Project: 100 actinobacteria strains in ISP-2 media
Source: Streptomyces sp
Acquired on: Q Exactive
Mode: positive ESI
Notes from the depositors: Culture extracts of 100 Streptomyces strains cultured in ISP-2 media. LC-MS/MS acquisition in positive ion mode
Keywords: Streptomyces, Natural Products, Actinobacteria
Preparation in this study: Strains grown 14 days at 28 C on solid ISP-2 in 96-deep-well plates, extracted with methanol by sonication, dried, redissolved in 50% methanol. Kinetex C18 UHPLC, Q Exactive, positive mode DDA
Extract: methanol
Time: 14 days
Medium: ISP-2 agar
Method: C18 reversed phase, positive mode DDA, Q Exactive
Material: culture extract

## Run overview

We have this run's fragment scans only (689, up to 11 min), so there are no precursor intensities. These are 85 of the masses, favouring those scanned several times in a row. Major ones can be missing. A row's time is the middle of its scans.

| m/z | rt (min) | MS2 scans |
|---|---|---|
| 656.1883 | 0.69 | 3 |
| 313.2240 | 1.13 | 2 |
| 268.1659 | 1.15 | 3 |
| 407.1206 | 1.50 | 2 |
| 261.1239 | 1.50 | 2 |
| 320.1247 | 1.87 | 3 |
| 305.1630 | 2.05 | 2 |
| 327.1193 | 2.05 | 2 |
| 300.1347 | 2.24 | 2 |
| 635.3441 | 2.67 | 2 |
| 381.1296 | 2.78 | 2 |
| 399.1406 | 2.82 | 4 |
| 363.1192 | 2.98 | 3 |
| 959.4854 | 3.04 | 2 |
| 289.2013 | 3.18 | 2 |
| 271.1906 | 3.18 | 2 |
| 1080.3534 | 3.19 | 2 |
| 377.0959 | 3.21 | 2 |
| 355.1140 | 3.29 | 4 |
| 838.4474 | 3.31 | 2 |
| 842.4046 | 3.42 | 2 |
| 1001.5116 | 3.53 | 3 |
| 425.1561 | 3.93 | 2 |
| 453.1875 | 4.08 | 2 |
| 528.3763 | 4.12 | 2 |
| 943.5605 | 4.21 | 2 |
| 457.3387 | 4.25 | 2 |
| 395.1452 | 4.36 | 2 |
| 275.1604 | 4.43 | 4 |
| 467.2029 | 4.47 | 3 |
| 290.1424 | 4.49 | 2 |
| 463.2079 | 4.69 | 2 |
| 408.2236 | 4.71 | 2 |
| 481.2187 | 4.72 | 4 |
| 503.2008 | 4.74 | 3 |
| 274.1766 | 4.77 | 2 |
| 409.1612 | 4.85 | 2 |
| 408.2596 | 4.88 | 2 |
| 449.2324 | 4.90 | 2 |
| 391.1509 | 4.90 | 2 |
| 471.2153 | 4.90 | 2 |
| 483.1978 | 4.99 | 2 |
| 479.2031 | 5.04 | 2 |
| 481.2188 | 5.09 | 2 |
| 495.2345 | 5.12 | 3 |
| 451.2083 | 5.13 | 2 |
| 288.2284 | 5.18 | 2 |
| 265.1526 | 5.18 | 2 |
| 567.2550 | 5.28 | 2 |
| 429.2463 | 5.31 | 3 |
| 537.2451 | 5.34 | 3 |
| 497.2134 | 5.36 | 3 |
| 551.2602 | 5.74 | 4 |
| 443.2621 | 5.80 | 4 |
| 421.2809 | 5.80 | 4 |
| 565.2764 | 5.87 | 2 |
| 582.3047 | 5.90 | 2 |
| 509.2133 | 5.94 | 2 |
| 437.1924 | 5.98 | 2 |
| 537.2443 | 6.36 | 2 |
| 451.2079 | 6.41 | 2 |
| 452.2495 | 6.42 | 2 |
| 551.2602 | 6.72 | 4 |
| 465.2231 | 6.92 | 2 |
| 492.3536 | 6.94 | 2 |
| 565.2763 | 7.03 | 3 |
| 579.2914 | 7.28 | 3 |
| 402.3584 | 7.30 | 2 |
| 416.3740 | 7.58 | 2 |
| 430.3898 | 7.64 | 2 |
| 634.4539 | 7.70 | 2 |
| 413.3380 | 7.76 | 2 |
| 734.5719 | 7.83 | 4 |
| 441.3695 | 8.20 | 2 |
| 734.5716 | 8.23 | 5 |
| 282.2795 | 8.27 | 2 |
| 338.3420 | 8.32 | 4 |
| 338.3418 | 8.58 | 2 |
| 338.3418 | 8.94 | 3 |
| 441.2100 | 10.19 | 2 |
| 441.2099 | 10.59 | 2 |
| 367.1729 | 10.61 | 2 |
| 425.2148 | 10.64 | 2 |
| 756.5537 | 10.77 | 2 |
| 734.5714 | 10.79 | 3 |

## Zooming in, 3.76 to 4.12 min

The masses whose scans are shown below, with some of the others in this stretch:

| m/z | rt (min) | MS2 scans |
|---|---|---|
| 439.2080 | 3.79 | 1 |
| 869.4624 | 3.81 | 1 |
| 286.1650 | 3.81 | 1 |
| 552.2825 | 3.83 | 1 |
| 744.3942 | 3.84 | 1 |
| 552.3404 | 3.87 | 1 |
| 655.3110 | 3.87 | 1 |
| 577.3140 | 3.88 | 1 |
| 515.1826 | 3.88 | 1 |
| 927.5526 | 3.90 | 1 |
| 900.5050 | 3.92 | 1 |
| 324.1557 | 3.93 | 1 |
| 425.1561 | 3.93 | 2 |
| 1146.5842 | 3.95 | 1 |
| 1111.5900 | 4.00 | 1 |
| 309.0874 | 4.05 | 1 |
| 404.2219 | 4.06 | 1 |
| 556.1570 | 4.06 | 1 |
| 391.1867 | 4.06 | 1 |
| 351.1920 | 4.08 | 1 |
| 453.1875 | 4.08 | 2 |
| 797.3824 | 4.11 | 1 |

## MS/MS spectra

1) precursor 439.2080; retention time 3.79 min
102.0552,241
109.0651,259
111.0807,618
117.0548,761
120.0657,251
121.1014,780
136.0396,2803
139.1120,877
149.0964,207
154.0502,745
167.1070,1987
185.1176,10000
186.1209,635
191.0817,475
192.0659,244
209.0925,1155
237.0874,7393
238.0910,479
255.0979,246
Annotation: Low-mass fragments fit 154.0502 C7H8NO3+, 139.1120 C9H15O+, 121.1014 C9H13+, 117.0548 C5H9O3+, 111.0807 C7H11O+. Ranked ion formulas (unconfirmed): C21H31N2O8+ 0.36.

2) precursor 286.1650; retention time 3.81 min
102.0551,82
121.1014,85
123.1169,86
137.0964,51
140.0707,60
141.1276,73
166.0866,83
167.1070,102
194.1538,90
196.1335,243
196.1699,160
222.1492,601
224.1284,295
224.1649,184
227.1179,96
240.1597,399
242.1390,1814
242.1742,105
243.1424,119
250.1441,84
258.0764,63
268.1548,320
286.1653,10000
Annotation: Composition C14H24NO5+; not identified further. Likely class: Carboxylic acids and derivatives.
Annotated peaks:
- 286.1653: C14H24NO5+ (precursor)
- 268.1548: C14H22NO4+ (H2O lost)
- 250.1441: C14H20NO3+ (2 H2O lost)
- 242.1742: C13H24NO3+ (CO2 lost)
- 242.1390: C12H20NO4+ (C2H4O lost)
- 240.1597: C13H22NO3+ (CH2O2 lost)
- 224.1649: C13H22NO2+ (CH2O3 lost)
- 224.1284: C12H18NO3+ (C2H6O2 lost)
- 222.1492: C13H20NO2+ (CH2O2 + H2O lost)
- 196.1699: C12H22NO+ (C2H2O4 lost)
- 196.1335: C11H18NO2+ (C3H6O3 lost)
- 194.1538: C12H20NO+ (C2H4O4 lost)
- 167.1070: C10H15O2+ (C4H9NO3 lost)
- 166.0866: C9H12NO2+ (C5H12O3 lost)
- 141.1276: C9H17O+ (C5H7NO4 lost)
- 123.1169: C9H15+ (C5H9NO5 lost)
- 121.1014: C9H13+ (C5H11NO5 lost)
- 102.0551: C4H8NO2+ (C10H16O3 lost)

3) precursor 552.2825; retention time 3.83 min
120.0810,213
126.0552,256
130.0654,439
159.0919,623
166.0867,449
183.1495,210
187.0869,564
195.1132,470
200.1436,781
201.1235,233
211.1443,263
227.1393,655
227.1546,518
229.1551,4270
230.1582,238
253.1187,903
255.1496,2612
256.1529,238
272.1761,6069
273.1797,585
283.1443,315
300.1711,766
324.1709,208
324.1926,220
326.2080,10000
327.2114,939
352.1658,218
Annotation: Ion formula probably C29H38N5O6+.
Annotated peaks:
- 326.2080: C16H28N3O4+
- 300.1711: C17H22N3O2+
- 272.1761: C16H22N3O+
- 255.1496: C16H19N2O+
- 253.1187: C12H17N2O4+
- 229.1551: C11H21N2O3+
- 227.1546: C15H19N2+
- 227.1393: C11H19N2O3+
- 200.1436: C14H18N+
- 195.1132: C10H15N2O2+
- 187.0869: C11H11N2O+
- 166.0867: C9H12NO2+
- 159.0919: C10H11N2+
- 130.0654: C9H8N+

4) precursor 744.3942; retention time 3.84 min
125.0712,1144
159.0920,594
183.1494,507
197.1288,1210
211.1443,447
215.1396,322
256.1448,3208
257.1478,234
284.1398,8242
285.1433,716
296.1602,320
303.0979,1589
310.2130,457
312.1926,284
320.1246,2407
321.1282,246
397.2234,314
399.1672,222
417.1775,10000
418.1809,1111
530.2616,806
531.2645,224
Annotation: Low-mass fragments fit 159.0920 C10H11N2+, 125.0712 C6H9N2O+.

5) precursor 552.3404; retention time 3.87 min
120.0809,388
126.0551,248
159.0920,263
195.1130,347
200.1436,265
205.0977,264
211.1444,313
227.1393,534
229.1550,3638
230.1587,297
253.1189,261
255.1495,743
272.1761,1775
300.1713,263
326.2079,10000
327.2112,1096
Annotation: Composition C27H46N5O7+; not identified further. Likely class: Polypeptides.
Annotated peaks:
- 326.2079: C16H28N3O4+
- 272.1761: C16H22N3O+
- 255.1495: C16H19N2O+
- 229.1550: C11H21N2O3+
- 227.1393: C11H19N2O3+

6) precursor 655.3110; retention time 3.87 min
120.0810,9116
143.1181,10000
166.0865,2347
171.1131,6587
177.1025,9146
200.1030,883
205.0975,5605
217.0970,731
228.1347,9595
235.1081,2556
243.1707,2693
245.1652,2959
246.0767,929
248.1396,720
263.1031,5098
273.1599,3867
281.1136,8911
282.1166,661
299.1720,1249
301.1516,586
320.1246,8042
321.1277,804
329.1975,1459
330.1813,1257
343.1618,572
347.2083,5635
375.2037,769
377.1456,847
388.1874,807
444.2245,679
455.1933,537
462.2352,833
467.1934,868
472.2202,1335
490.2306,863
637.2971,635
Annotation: Low-mass fragments fit 143.1181 C7H15N2O+, 120.0810 C8H10N+.

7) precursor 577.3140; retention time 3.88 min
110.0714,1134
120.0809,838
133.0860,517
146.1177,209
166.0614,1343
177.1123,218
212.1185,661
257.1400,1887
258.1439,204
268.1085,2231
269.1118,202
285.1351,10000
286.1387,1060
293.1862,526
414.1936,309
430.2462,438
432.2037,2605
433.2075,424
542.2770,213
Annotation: Low-mass fragments fit 133.0860 C6H13O3+, 120.0809 C8H10N+.

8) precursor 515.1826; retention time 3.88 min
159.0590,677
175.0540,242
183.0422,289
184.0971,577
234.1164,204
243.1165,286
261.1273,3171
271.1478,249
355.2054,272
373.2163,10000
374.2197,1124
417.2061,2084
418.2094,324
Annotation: Precursor loses H3PO4 to 417.2061. Ranked ion formulas (unconfirmed): C19H36N2O10PS+ 0.43.

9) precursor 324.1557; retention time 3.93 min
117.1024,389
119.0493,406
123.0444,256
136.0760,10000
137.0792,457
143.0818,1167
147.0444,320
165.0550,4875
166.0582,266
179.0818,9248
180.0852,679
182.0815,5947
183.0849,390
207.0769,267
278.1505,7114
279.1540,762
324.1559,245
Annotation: C15H22N3O5+; most likely C15H21N3O5 as [M+H]+. No structure assigned. Likely class: Carboxylic acids and derivatives.
Annotated peaks:
- 324.1559: C15H22N3O5+ (precursor)
- 278.1505: C14H20N3O3+ (CH2O2 lost)
- 182.0815: C9H12NO3+ (C6H10N2O2 lost)
- 179.0818: C9H11N2O2+ (C6H11NO3 lost)
- 165.0550: C9H9O3+ (C6H13N3O2 lost)
- 143.0818: C6H11N2O2+ (C9H11NO3 lost)
- 136.0760: C8H10NO+ (C7H12N2O4 lost)
- 119.0493: C8H7O+
Candidates for C15H21N3O5 [M+H]+, with the chance of each:
- 0.14 Ala-Ala-Tyr, CC(N)C(=O)NC(C)C(=O)NC(Cc1ccc(O)cc1)C(=O)O
- 0.86 something else

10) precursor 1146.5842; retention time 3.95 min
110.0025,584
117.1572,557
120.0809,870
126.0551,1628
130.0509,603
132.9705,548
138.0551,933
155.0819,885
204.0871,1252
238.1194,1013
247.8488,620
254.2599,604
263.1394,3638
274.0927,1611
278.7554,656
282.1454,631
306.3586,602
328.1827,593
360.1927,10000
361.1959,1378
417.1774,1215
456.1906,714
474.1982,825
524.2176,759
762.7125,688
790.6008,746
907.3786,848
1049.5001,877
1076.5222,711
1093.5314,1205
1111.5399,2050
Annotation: Low-mass fragments fit 138.0551 C7H8NO2+, 126.0551 C6H8NO2+, 120.0809 C8H10N+.

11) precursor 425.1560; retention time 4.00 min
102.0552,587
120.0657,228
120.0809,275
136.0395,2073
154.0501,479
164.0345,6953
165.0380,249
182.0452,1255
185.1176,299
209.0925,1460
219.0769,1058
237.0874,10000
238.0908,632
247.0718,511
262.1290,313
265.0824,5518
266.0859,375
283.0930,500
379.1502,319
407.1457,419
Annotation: C19H25N2O9+; most likely C19H24N2O9 as [M+H]+. No structure assigned. Likely class: Benzene and substituted derivatives.
Annotated peaks:
- 407.1457: C19H23N2O8+ (H2O lost)
- 283.0930: C12H15N2O6+ (C7H10O3 lost)
- 265.0824: C12H13N2O5+ (C7H12O4 lost)
- 247.0718: C12H11N2O4+ (C7H14O5 lost)
- 237.0874: C11H13N2O4+ (C8H12O5 lost)
- 219.0769: C11H11N2O3+
- 209.0925: C10H13N2O3+
- 182.0452: C8H8NO4+
- 164.0345: C8H6NO3+
- 154.0501: C7H8NO3+
- 136.0395: C7H6NO2+
- 102.0552: C4H8NO2+

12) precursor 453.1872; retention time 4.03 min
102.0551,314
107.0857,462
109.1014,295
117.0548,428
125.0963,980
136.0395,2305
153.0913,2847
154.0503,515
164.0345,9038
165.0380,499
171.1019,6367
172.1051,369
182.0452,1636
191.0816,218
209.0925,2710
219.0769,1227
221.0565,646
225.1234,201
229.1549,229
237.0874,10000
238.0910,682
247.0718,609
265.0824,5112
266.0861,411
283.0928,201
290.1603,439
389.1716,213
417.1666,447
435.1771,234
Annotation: C21H29N2O9+; most likely C21H28N2O9 as [M+H]+. No structure assigned.
Annotated peaks:
- 417.1666: C21H25N2O7+ (2 H2O lost)
- 290.1603: C13H24NO6+ (C8H5NO3 lost)
- 265.0824: C12H13N2O5+ (C9H16O4 lost)
- 247.0718: C12H11N2O4+
- 237.0874: C11H13N2O4+
- 221.0565: C10H9N2O4+
- 219.0769: C11H11N2O3+
- 209.0925: C10H13N2O3+
- 182.0452: C8H8NO4+
- 171.1019: C9H15O3+
- 164.0345: C8H6NO3+
- 154.0503: C7H8NO3+
- 153.0913: C9H13O2+
- 136.0395: C7H6NO2+
- 125.0963: C8H13O+
- 117.0548: C5H9O3+
- 107.0857: C8H11+

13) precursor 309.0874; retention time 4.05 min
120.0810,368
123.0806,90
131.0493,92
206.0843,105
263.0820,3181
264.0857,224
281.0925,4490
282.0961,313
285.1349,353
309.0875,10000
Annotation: [M+H]+ of C17H12N2O4, probably Flazin, O=C(O)c1cc2c([nH]c3ccccc32)c(-c2ccc(CO)o2)n1.
Annotated peaks:
- 309.0875: C17H13N2O4+ (precursor)
- 281.0925: C16H13N2O3+ (CO lost)
- 263.0820: C16H11N2O2+ (CH2O2 lost)
Candidates for C17H12N2O4 [M+H]+, with the chance of each:
- 0.75 Flazin, O=C(O)c1cc2c([nH]c3ccccc32)c(-c2ccc(CO)o2)n1
- 0.25 something else

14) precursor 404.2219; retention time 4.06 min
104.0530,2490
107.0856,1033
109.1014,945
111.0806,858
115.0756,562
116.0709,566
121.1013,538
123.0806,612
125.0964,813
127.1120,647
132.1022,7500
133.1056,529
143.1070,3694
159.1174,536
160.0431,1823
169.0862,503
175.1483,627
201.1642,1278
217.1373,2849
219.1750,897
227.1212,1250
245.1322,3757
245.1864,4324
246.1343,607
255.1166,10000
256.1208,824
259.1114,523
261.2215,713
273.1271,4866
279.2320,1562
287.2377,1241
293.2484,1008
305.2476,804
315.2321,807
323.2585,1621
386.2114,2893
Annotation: Tentatively CSCCC(NC=O)C(=O)NC(CC(C)C)C(=O)NC(CC(C)C)C(=O)O or a related isomer (C18H33N3O5S, [M+H]+).
Annotated peaks:
- 386.2114: C18H32N3O4S+ (H2O lost)
- 323.2585: C18H33N3O2+•
- 279.2320: C16H29N3O+•
- 273.1271: C12H21N2O3S+ (C6H13NO2 lost)
- 259.1114: C11H19N2O3S+ (C7H15NO2 lost)
- 255.1166: C12H19N2O2S+ (C6H15NO3 lost)
- 245.1864: C12H25N2O3+ (C6H9NO2S lost)
- 245.1322: C11H21N2O2S+ (C7H13NO3 lost)
- 227.1212: C11H19N2OS+ (C7H15NO4 lost)
- 219.1750: C15H23O+ (C3H11N3O4S lost)
- 217.1373: C10H21N2OS+ (C8H13NO4 lost)
- 201.1642: C15H21+
- 175.1483: C13H19+
- 169.0862: C9H13O3+
- 160.0431: C6H10NO2S+
- 159.1174: C12H15+
- 143.1070: C8H15O2+
- 132.1022: C6H14NO2+
- 127.1120: C8H15O+
- 125.0964: C8H13O+
- 123.0806: C8H11O+
- 121.1013: C9H13+
- 116.0709: C5H10NO2+
- 115.0756: C6H11O2+
- 111.0806: C7H11O+
- 109.1014: C8H13+
- 107.0856: C8H11+
- 104.0530: C4H10NS+

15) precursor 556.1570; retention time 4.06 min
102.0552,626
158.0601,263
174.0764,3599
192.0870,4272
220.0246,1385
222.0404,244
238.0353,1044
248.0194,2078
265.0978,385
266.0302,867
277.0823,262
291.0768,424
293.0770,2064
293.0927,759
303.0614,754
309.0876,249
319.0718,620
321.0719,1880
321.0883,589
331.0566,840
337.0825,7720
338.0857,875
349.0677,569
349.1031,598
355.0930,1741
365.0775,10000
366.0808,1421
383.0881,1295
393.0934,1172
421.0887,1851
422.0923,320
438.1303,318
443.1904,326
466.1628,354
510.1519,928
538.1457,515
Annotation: Low-mass fragments fit 102.0552 C4H8NO2+. Ranked ion formulas (unconfirmed): C24H31NO12P+ 0.38; C26H26N3O11+ 0.14; C29H27NNaO9+ 0.13.

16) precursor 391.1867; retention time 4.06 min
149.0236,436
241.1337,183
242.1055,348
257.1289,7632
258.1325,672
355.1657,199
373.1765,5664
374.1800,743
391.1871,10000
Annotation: C20H27N2O6+; most likely C20H26N2O6 as [M+H]+. No structure assigned.
Annotated peaks:
- 391.1871: C20H27N2O6+ (precursor)
- 373.1765: C20H25N2O5+ (H2O lost)
- 257.1289: C15H17N2O2+ (C5H10O4 lost)
- 149.0236: C8H5O3+

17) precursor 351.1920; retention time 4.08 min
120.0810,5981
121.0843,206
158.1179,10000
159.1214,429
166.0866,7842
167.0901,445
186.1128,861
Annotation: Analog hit: Phe-C6:0 | CCCCCC(=O)NC(Cc1ccccc1)C(=O)O | [M+H]+ | delta +87.0320 | +C3H5NO2. Formula C18H26N2O5, [M+H]+. The scaffold is a hypothesis.
Annotated peaks:
- 186.1128: C9H16NO3+ (C9H11NO2 lost)
- 166.0866: C9H12NO2+ (C9H15NO3 lost)
- 158.1179: C8H16NO2+ (C10H11NO3 lost)
- 120.0810: C8H10N+

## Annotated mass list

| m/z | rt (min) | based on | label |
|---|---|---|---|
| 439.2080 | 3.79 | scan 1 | unknown |
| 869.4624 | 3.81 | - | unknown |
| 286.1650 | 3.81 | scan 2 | C14H24NO5+ |
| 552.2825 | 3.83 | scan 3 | tentatively C29H38N5O6+ |
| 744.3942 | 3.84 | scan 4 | unknown |
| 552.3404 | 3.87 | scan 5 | C27H46N5O7+ |
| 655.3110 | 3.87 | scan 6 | unknown |
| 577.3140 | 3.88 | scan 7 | unknown |
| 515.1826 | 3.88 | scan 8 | unknown |
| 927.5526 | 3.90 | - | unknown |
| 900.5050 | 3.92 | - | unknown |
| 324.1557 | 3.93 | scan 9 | probably C15H21N3O5 [M+H]+ |
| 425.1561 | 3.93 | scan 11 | probably C19H24N2O9 [M+H]+ |
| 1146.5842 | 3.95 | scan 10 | unknown |
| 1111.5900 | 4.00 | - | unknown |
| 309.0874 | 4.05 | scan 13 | likely Flazin, C17H12N2O4 [M+H]+ |
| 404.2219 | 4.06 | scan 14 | tentatively CSCCC(NC=O)C(=O)NC(CC(C)C)C(=O)NC(CC(C)C)C(=O)O or an isomer, C18H33N3O5S [M+H]+ |
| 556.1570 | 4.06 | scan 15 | unknown |
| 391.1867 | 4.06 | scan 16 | probably C20H26N2O6 [M+H]+ |
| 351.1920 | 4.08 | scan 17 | probably C18H26N2O5 [M+H]+ |
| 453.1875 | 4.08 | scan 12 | probably C21H28N2O9 [M+H]+ |
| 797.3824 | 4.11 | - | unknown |